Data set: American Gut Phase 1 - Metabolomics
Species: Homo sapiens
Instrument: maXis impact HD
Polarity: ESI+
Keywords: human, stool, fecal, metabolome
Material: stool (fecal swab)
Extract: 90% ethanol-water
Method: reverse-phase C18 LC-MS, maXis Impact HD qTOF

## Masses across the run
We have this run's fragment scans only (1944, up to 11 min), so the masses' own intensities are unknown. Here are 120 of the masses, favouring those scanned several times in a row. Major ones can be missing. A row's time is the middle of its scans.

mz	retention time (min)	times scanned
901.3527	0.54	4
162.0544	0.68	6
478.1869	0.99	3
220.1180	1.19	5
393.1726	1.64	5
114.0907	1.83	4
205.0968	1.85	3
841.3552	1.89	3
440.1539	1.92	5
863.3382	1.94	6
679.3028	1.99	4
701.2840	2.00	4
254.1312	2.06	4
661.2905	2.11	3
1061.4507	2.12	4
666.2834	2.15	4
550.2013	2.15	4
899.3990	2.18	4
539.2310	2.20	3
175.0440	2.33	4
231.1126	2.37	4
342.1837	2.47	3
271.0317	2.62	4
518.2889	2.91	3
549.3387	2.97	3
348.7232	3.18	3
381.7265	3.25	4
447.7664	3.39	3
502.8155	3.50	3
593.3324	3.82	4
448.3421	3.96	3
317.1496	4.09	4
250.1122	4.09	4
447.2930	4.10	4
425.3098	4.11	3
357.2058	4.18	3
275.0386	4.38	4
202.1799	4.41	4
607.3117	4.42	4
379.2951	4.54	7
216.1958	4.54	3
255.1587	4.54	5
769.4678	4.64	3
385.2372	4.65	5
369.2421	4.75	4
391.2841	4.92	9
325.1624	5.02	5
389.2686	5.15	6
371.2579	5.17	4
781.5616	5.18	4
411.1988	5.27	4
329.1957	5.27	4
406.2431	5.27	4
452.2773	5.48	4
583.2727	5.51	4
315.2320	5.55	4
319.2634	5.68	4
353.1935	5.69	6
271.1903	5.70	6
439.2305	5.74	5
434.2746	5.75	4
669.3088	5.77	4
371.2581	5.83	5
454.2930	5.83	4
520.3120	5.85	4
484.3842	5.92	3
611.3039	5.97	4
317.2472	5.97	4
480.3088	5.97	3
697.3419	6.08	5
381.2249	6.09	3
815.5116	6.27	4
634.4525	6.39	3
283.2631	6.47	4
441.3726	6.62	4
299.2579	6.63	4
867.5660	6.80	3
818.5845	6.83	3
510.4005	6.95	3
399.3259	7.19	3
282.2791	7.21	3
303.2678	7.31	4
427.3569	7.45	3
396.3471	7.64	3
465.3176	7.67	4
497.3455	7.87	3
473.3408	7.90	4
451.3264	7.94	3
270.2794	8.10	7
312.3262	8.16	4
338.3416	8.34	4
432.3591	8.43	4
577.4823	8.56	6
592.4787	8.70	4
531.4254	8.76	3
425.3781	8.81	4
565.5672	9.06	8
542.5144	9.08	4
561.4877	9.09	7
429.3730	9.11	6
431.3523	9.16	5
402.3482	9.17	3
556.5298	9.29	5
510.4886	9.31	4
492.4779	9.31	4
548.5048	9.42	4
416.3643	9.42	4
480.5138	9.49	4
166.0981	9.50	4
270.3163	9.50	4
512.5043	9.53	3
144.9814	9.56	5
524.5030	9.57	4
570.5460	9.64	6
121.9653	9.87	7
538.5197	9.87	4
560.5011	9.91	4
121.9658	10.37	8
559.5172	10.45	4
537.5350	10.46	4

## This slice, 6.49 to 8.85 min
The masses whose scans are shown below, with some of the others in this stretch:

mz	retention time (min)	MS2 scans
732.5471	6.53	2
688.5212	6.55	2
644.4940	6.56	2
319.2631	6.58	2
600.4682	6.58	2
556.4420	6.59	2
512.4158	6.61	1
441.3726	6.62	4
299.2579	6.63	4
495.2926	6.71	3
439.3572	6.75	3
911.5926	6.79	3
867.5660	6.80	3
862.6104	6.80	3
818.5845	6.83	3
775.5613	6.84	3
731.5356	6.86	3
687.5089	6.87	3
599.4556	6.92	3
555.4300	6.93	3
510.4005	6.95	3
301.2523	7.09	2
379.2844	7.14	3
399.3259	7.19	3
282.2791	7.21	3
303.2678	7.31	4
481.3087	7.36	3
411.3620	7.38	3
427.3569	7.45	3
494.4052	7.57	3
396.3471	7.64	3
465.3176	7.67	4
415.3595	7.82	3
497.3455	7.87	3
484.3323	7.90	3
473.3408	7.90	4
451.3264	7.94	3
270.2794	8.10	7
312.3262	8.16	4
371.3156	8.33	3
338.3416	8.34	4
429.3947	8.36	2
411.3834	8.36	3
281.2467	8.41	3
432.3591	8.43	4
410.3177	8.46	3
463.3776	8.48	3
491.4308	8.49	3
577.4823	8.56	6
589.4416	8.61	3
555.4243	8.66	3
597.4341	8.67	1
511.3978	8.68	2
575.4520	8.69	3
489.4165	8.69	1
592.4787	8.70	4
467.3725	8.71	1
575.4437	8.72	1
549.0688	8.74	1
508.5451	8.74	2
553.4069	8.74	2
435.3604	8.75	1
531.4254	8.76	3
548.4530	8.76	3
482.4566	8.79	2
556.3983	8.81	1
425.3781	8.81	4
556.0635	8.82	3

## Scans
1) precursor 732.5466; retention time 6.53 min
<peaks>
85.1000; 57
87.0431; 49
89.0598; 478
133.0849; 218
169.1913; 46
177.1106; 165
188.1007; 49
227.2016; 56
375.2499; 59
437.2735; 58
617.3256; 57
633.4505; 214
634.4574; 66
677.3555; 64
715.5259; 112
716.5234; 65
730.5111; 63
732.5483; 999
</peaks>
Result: Best ion formula, uncertain: C36H78NO13+. This scan alone may not settle the call.
Structure candidates for C36H74O13 [M+NH4]+, most likely first:
  CCCCCCCCCCCCOCCOCCOCCOCCOCCOCCOCCOCCOCCOCCOCCOCCO: 28%
  CCCCCCCOCCOCCOCCOCCOCCOCCOCCOCCOCCOCCOCCOCCOCCCCC: 3%
  CCCCCCCCOCCOCCOCCOCCOCCOCCOCCOCCOCCOCCOCCOCCOCCCC: 3%
  CCCCCCOCCOCCOCCOCCOCCOCCOCCOCCOCCOCCOCCOCCOCCCCCC: 3%
  not listed: 63%
Peak assignments:
  m/z 85.1000 C6H13+
  m/z 87.0431 C4H7O2+
  m/z 89.0598 C4H9O2+
  m/z 133.0849 C6H13O3+
  m/z 177.1106 C8H17O4+
  m/z 732.5483 C36H78NO13+ (precursor)

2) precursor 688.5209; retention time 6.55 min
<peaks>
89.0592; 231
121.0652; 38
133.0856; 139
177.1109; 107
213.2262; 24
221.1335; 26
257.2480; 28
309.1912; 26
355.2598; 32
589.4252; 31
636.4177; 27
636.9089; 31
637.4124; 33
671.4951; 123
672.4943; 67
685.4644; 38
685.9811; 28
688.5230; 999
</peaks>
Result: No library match. No confident formula. Small ions: 133.0856 C6H13O3+, 89.0592 C4H9O2+. Possible markers: 133.0856 (polyethylene glycol unit), 89.0592 (polyethylene glycol unit).

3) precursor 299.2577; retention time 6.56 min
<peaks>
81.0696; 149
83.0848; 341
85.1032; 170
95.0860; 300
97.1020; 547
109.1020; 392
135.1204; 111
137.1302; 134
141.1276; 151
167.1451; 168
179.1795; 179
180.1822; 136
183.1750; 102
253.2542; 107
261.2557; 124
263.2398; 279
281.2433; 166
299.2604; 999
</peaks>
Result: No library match. No confident formula. Small ions: 141.1276 C9H17O+, 83.0848 C6H11+, 81.0696 C6H9+.

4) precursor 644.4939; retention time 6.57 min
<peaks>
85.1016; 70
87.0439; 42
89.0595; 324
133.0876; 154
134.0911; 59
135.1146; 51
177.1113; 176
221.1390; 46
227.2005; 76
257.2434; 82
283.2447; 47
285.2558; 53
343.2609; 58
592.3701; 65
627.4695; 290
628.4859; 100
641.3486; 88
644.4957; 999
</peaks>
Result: Best ion formula, uncertain: C32H70NO11+.

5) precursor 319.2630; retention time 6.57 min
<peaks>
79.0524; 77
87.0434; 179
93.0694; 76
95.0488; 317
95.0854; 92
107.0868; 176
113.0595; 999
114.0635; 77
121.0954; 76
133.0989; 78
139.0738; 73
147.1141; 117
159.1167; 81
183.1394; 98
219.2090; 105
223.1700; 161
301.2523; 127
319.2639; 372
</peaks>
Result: Composition C21H35O2+; not identified further. This scan alone may not settle the call.
Structure candidates for C21H34O2 [M+H]+, most likely first:
  3alpha-hydroxy-5alpha-pregnan-20-one, CC(=O)C1CCC2C3CCC4CC(O)CCC4(C)C3CCC12C: 20%
  CC1CC(=O)CC2CCC3C(CCC4(C)C3CCC4(C)O)C12C: 10%
  CCC1CCC2C3CCC4CC(O)C(=O)CC4(C)C3CCC12C: 5%
  CC(=O)C1CCC2C3CCC4CCCC(O)C4(C)C3CCC12C: 4%
  not listed: 61%
Peak assignments:
  m/z 87.0434 C4H7O2+
  m/z 93.0694 C7H9+
  m/z 95.0488 C6H7O+
  m/z 95.0854 C7H11+
  m/z 113.0595 C6H9O2+
  m/z 159.1167 C12H15+
  m/z 301.2523 C21H33O+ loss of H2O
  m/z 319.2639 C21H35O2+ (precursor)

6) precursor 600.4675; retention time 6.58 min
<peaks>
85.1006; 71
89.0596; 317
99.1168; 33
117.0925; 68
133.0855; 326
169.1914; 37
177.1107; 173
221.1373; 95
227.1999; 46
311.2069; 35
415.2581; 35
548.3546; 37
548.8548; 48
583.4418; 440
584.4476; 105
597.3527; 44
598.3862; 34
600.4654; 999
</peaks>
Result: [M+NH4]+ of C30H62O10; probably Polidocanol, CCCCCCCCCCCCOCCOCCOCCOCCOCCOCCOCCOCCOCCO or a near isomer. Likely class: Organooxygen compounds.
Peak assignments:
  m/z 85.1006 C6H13+
  m/z 89.0596 C4H9O2+
  m/z 99.1168 C7H15+
  m/z 133.0855 C6H13O3+
  m/z 177.1107 C8H17O4+
  m/z 221.1373 C10H21O5+
  m/z 227.1999 C14H27O2+
  m/z 311.2069 C14H31O7+
  m/z 583.4418 C30H63O10+ loss of NH3
  m/z 600.4654 C30H66NO10+ (precursor)

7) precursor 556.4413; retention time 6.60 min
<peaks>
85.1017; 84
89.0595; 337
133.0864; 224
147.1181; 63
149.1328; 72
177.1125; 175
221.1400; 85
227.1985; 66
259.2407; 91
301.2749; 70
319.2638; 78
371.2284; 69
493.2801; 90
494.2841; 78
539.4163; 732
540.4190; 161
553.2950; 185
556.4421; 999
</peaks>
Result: Ion C28H62NO9+, likely [M+NH4]+ of C28H58O9; structure open. This scan alone may not settle the call.
Structure candidates for C28H58O9 [M+NH4]+, most likely first:
  Octaethylene glycol monododecyl ether, CCCCCCCCCCCCOCCOCCOCCOCCOCCOCCOCCOCCO: 38%
  not listed: 62%
Peak assignments:
  m/z 85.1017 C6H13+
  m/z 89.0595 C4H9O2+
  m/z 133.0864 C6H13O3+
  m/z 149.1328 C11H17+
  m/z 177.1125 C8H17O4+
  m/z 221.1400 C13H19NO2+•
  m/z 259.2407 C19H31+
  m/z 539.4163 C28H59O9+ loss of NH3
  m/z 556.4421 C28H62NO9+ (precursor)

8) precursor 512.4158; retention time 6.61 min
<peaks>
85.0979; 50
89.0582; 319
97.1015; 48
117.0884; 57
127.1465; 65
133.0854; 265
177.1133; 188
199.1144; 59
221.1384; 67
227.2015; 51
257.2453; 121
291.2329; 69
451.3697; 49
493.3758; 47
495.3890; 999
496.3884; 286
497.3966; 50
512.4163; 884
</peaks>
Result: Best ion formula, uncertain: C26H58NO8+. This scan alone may not settle the call.
Structure candidates for C26H54O8 [M+NH4]+, most likely first:
  Dodecylheptaglycol, CCCCCCCCCCCCOCCOCCOCCOCCOCCOCCOCCO: 28%
  not listed: 72%
Peak assignments:
  m/z 97.1015 C7H13+
  m/z 133.0854 C6H13O3+
  m/z 221.1384 C10H21O5+
  m/z 495.3890 C26H55O8+ loss of NH3
  m/z 512.4163 C26H58NO8+ (precursor)

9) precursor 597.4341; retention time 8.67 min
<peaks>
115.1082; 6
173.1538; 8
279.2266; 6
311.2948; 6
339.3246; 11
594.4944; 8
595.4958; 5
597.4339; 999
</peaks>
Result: Best ion formula, uncertain: C32H62NaO8+. Another ion of the same compound would help confirm this.

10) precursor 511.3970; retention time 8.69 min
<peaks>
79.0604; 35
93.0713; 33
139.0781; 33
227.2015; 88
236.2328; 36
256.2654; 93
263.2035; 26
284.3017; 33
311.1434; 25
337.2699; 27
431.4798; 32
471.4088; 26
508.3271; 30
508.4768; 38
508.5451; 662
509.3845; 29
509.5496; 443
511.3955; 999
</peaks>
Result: Best ion formula, uncertain: C28H56NaO6+. This scan alone may not settle the call. Some main peaks are unassigned, so the spectrum may be mixed.

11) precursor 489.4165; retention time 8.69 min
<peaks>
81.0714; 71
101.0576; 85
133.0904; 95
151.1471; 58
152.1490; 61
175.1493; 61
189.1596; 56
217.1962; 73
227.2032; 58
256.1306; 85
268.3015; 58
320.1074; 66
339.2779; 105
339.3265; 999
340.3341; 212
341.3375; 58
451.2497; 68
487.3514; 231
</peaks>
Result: Best ion formula, uncertain: C28H57O6+. This scan alone may not settle the call.

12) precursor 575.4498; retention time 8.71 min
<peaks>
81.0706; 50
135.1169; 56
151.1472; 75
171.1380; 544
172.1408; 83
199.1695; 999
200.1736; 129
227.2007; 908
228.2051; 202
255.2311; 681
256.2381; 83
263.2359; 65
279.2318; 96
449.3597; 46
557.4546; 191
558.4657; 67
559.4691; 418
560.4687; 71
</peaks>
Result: Best ion formula, uncertain: C32H63O8+.
Structure candidates for C32H62O8 [M+H]+, most likely first:
  CCCCCCCCCCCCCC(=O)OCCOCCOCCOCCOCCOC(=O)CCCCCCC (in silico): 16%
  not listed: 84%
Peak assignments:
  m/z 81.0706 C6H9+
  m/z 135.1169 C10H15+
  m/z 151.1472 C11H19+
  m/z 171.1380 C10H19O2+
  m/z 199.1695 C12H23O2+
  m/z 227.2007 C14H27O2+
  m/z 255.2311 C16H31O2+
  m/z 263.2359 C18H31O+
  m/z 279.2318 C18H31O2+

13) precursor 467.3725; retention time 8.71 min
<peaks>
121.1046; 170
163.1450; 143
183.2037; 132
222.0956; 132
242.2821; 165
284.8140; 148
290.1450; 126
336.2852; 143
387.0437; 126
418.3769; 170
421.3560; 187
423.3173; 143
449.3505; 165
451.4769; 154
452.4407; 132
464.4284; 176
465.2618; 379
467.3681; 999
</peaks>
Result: Best ion formula, uncertain: C26H52NaO5+. Another ion of the same compound would help confirm this.

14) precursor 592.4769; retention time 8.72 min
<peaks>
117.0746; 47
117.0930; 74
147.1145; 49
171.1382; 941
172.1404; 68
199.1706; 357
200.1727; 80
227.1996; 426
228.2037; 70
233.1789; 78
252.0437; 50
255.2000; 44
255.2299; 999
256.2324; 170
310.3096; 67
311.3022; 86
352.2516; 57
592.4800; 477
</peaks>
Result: Best ion formula, uncertain: C32H66NO8+. Another ion of the same compound would help confirm this.
Peak assignments:
  m/z 171.1382 C10H19O2+
  m/z 227.1996 C14H27O2+
  m/z 255.2299 C16H31O2+
  m/z 310.3096 C20H40NO+
  m/z 592.4800 C32H66NO8+ (precursor)

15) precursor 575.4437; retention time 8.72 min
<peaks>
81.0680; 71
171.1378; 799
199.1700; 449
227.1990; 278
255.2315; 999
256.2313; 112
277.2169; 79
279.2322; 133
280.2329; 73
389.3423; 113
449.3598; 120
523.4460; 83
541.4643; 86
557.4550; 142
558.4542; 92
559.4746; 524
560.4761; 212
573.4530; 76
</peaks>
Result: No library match. No confident formula. Small ions: 171.1378 C10H19O2+.

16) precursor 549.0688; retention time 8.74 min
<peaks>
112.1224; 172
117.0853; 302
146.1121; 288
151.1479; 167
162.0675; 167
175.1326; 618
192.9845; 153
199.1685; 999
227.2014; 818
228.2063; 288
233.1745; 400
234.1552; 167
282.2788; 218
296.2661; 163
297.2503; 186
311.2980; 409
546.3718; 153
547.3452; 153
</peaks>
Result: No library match. No confident formula. Small ions: 151.1479 C11H19+.

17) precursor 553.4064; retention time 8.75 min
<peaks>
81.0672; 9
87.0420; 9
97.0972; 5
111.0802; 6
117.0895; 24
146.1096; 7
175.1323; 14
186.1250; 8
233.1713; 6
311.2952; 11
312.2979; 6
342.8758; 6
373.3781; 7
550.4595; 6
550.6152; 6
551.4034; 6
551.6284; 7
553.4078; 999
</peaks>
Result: Best ion formula, uncertain: C30H58NaO7+. This scan alone may not settle the call.

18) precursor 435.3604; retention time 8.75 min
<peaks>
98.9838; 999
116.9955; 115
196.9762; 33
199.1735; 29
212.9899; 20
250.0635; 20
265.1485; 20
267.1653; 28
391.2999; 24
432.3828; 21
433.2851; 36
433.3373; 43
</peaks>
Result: Tentatively Tris(2-ethylhexyl)phosphate, CCCCC(CC)COP(=O)(OCC(CC)CCCC)OCC(CC)CCCC (C24H51O4P, [M+H]+). Likely class: Organic phosphoric acids and derivatives.
Structure candidates for C24H51O4P [M+H]+, most likely first:
  Tris(2-ethylhexyl)phosphate, CCCCC(CC)COP(=O)(OCC(CC)CCCC)OCC(CC)CCCC: 66%
  dodecyl dihexyl phosphate, CCCCCCCCCCCCOP(=O)(OCCCCCC)OCCCCCC: 5%
  not listed: 29%
Peak assignments:
  m/z 98.9838 H4O4P+

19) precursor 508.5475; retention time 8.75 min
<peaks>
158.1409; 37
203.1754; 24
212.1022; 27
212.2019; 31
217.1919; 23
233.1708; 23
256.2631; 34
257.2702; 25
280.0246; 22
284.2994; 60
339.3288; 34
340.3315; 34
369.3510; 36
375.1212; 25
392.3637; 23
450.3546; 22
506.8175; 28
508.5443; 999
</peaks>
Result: Best ion formula, uncertain: C34H70NO+. This scan alone may not settle the call.

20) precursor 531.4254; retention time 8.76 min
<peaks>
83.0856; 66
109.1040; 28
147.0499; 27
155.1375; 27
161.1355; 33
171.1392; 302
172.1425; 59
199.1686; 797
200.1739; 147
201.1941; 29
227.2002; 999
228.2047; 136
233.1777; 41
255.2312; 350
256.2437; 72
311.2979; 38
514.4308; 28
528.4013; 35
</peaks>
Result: Best ion formula, uncertain: C30H59O7+. This scan alone may not settle the call.
Peak assignments:
  m/z 83.0856 C6H11+
  m/z 199.1686 C12H23O2+
  m/z 227.2002 C14H27O2+
  m/z 255.2312 C16H31O2+

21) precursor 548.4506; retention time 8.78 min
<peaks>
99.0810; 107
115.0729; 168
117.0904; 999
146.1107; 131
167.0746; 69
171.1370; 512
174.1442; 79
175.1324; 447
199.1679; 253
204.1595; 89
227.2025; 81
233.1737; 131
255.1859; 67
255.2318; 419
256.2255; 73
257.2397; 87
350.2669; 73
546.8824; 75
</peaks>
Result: Composition C30H62NO7+; not identified further. This scan alone may not settle the call.
Peak assignments:
  m/z 99.0810 C6H11O+
  m/z 117.0904 C6H13O2+
  m/z 171.1370 C10H19O2+
  m/z 175.1324 C9H19O3+
  m/z 199.1679 C12H23O2+
  m/z 204.1595 C10H22NO3+
  m/z 233.1737 C12H25O4+
  m/z 255.2318 C16H31O2+
  m/z 256.2255 C15H30NO2+

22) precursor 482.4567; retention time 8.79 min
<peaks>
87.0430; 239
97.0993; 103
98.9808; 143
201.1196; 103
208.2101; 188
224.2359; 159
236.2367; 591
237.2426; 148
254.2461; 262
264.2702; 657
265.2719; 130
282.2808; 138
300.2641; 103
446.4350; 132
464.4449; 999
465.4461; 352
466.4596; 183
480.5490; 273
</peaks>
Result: Best ion formula, uncertain: C30H60NO3+. Another ion of the same compound would help confirm this.

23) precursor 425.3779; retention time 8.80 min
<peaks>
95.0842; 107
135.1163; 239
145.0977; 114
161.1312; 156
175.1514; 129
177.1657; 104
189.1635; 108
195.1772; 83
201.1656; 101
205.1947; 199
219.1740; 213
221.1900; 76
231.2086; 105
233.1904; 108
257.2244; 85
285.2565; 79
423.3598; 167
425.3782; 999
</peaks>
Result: Composition C30H49O+; not identified further.

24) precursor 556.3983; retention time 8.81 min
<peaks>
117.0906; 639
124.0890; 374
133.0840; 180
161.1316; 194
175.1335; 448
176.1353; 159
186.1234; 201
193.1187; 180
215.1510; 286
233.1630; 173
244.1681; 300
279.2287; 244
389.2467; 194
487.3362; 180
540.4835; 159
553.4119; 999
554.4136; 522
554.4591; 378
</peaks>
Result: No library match. No confident formula. Small ions: 161.1316 C12H17+, 117.0906 C6H13O2+.

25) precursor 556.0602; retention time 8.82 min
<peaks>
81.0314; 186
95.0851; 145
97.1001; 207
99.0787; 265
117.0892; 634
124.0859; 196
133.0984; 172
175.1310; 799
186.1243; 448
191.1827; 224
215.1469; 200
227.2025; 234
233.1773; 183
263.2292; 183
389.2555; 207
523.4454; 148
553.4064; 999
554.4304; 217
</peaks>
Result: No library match. No confident formula. Small ions: 124.0859 C6H10N3+, 95.0851 C7H11+.

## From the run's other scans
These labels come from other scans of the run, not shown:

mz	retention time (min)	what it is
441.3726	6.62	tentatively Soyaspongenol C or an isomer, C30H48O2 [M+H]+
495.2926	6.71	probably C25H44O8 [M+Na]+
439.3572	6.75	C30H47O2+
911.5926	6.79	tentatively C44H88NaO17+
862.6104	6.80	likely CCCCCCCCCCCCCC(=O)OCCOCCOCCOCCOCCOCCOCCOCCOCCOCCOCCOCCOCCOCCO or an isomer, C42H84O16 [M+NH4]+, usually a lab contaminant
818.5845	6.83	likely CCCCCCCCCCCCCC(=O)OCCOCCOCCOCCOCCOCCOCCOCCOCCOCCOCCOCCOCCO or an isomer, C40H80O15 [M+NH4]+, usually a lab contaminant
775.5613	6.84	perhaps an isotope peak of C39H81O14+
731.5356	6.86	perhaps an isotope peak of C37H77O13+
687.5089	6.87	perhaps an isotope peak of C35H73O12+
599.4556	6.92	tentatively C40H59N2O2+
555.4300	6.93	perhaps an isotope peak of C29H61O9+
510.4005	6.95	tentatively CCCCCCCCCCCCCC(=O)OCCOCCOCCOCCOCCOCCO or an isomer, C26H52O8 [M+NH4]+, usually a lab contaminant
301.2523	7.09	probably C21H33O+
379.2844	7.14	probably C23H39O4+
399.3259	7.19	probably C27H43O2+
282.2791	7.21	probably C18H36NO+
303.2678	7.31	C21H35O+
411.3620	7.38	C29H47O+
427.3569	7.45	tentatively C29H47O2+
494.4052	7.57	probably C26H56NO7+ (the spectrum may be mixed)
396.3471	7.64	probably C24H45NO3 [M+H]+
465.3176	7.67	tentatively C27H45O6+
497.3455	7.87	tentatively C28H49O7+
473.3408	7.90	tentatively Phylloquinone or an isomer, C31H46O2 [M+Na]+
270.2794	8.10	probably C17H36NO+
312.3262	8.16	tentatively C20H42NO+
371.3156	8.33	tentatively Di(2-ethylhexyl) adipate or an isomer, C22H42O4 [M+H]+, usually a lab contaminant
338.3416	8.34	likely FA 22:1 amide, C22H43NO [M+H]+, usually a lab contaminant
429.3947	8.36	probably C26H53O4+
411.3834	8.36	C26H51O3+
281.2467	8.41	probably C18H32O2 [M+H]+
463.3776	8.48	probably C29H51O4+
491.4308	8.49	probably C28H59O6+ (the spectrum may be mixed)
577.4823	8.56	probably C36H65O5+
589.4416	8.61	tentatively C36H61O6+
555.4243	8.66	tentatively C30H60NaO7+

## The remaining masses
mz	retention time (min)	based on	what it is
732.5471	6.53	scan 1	tentatively C36H78NO13+, in a PEG-type series, so probably a contaminant
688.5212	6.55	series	likely a PEG-type polymer or detergent, in a series 44.026 Da apart in neutral mass
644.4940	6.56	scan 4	tentatively C32H70NO11+, in a PEG-type series, so probably a contaminant
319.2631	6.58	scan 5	probably C21H35O2+
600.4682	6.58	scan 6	likely Polidocanol or an isomer, C30H62O10 [M+NH4]+, usually a lab contaminant
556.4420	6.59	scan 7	probably C28H58O9 [M+NH4]+, in a PEG-type series, so probably a contaminant
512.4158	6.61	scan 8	tentatively C26H58NO8+, in a PEG-type series, so probably a contaminant
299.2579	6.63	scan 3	unknown
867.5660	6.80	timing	probably [M+Na]+ of the molecule that gives 862.6104 (C42H84O16), usually a lab contaminant
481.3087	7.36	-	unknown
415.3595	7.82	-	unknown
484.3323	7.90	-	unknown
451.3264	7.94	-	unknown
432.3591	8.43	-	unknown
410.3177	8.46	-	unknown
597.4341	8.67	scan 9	tentatively C32H62NaO8+
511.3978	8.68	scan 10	tentatively C28H56NaO6+ (the spectrum may be mixed)
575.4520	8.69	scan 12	tentatively C32H63O8+
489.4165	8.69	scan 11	tentatively C28H57O6+
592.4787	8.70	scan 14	tentatively C32H66NO8+
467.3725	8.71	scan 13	tentatively C26H52NaO5+
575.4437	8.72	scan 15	unknown
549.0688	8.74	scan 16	unknown
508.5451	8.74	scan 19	tentatively C34H70NO+
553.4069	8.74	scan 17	tentatively C30H58NaO7+
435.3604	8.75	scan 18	tentatively Tris(2-ethylhexyl)phosphate, C24H51O4P [M+H]+, usually a lab contaminant
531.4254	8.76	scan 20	tentatively C30H59O7+
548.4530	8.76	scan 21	probably C30H62NO7+
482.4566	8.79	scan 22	tentatively C30H60NO3+
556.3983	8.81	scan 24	unknown
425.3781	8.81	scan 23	probably C30H49O+
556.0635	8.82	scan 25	unknown

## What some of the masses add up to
- At 6.80 min, 2 masses probably come from one molecule, likely CCCCCCCCCCCCCC(=O)OCCOCCOCCOCCOCCOCCOCCOCCOCCOCCOCCOCCOCCOCCO or an isomer (C42H84O16), usually a lab contaminant: 862.6104 [M+NH4]+ and 867.5660 [M+Na]+.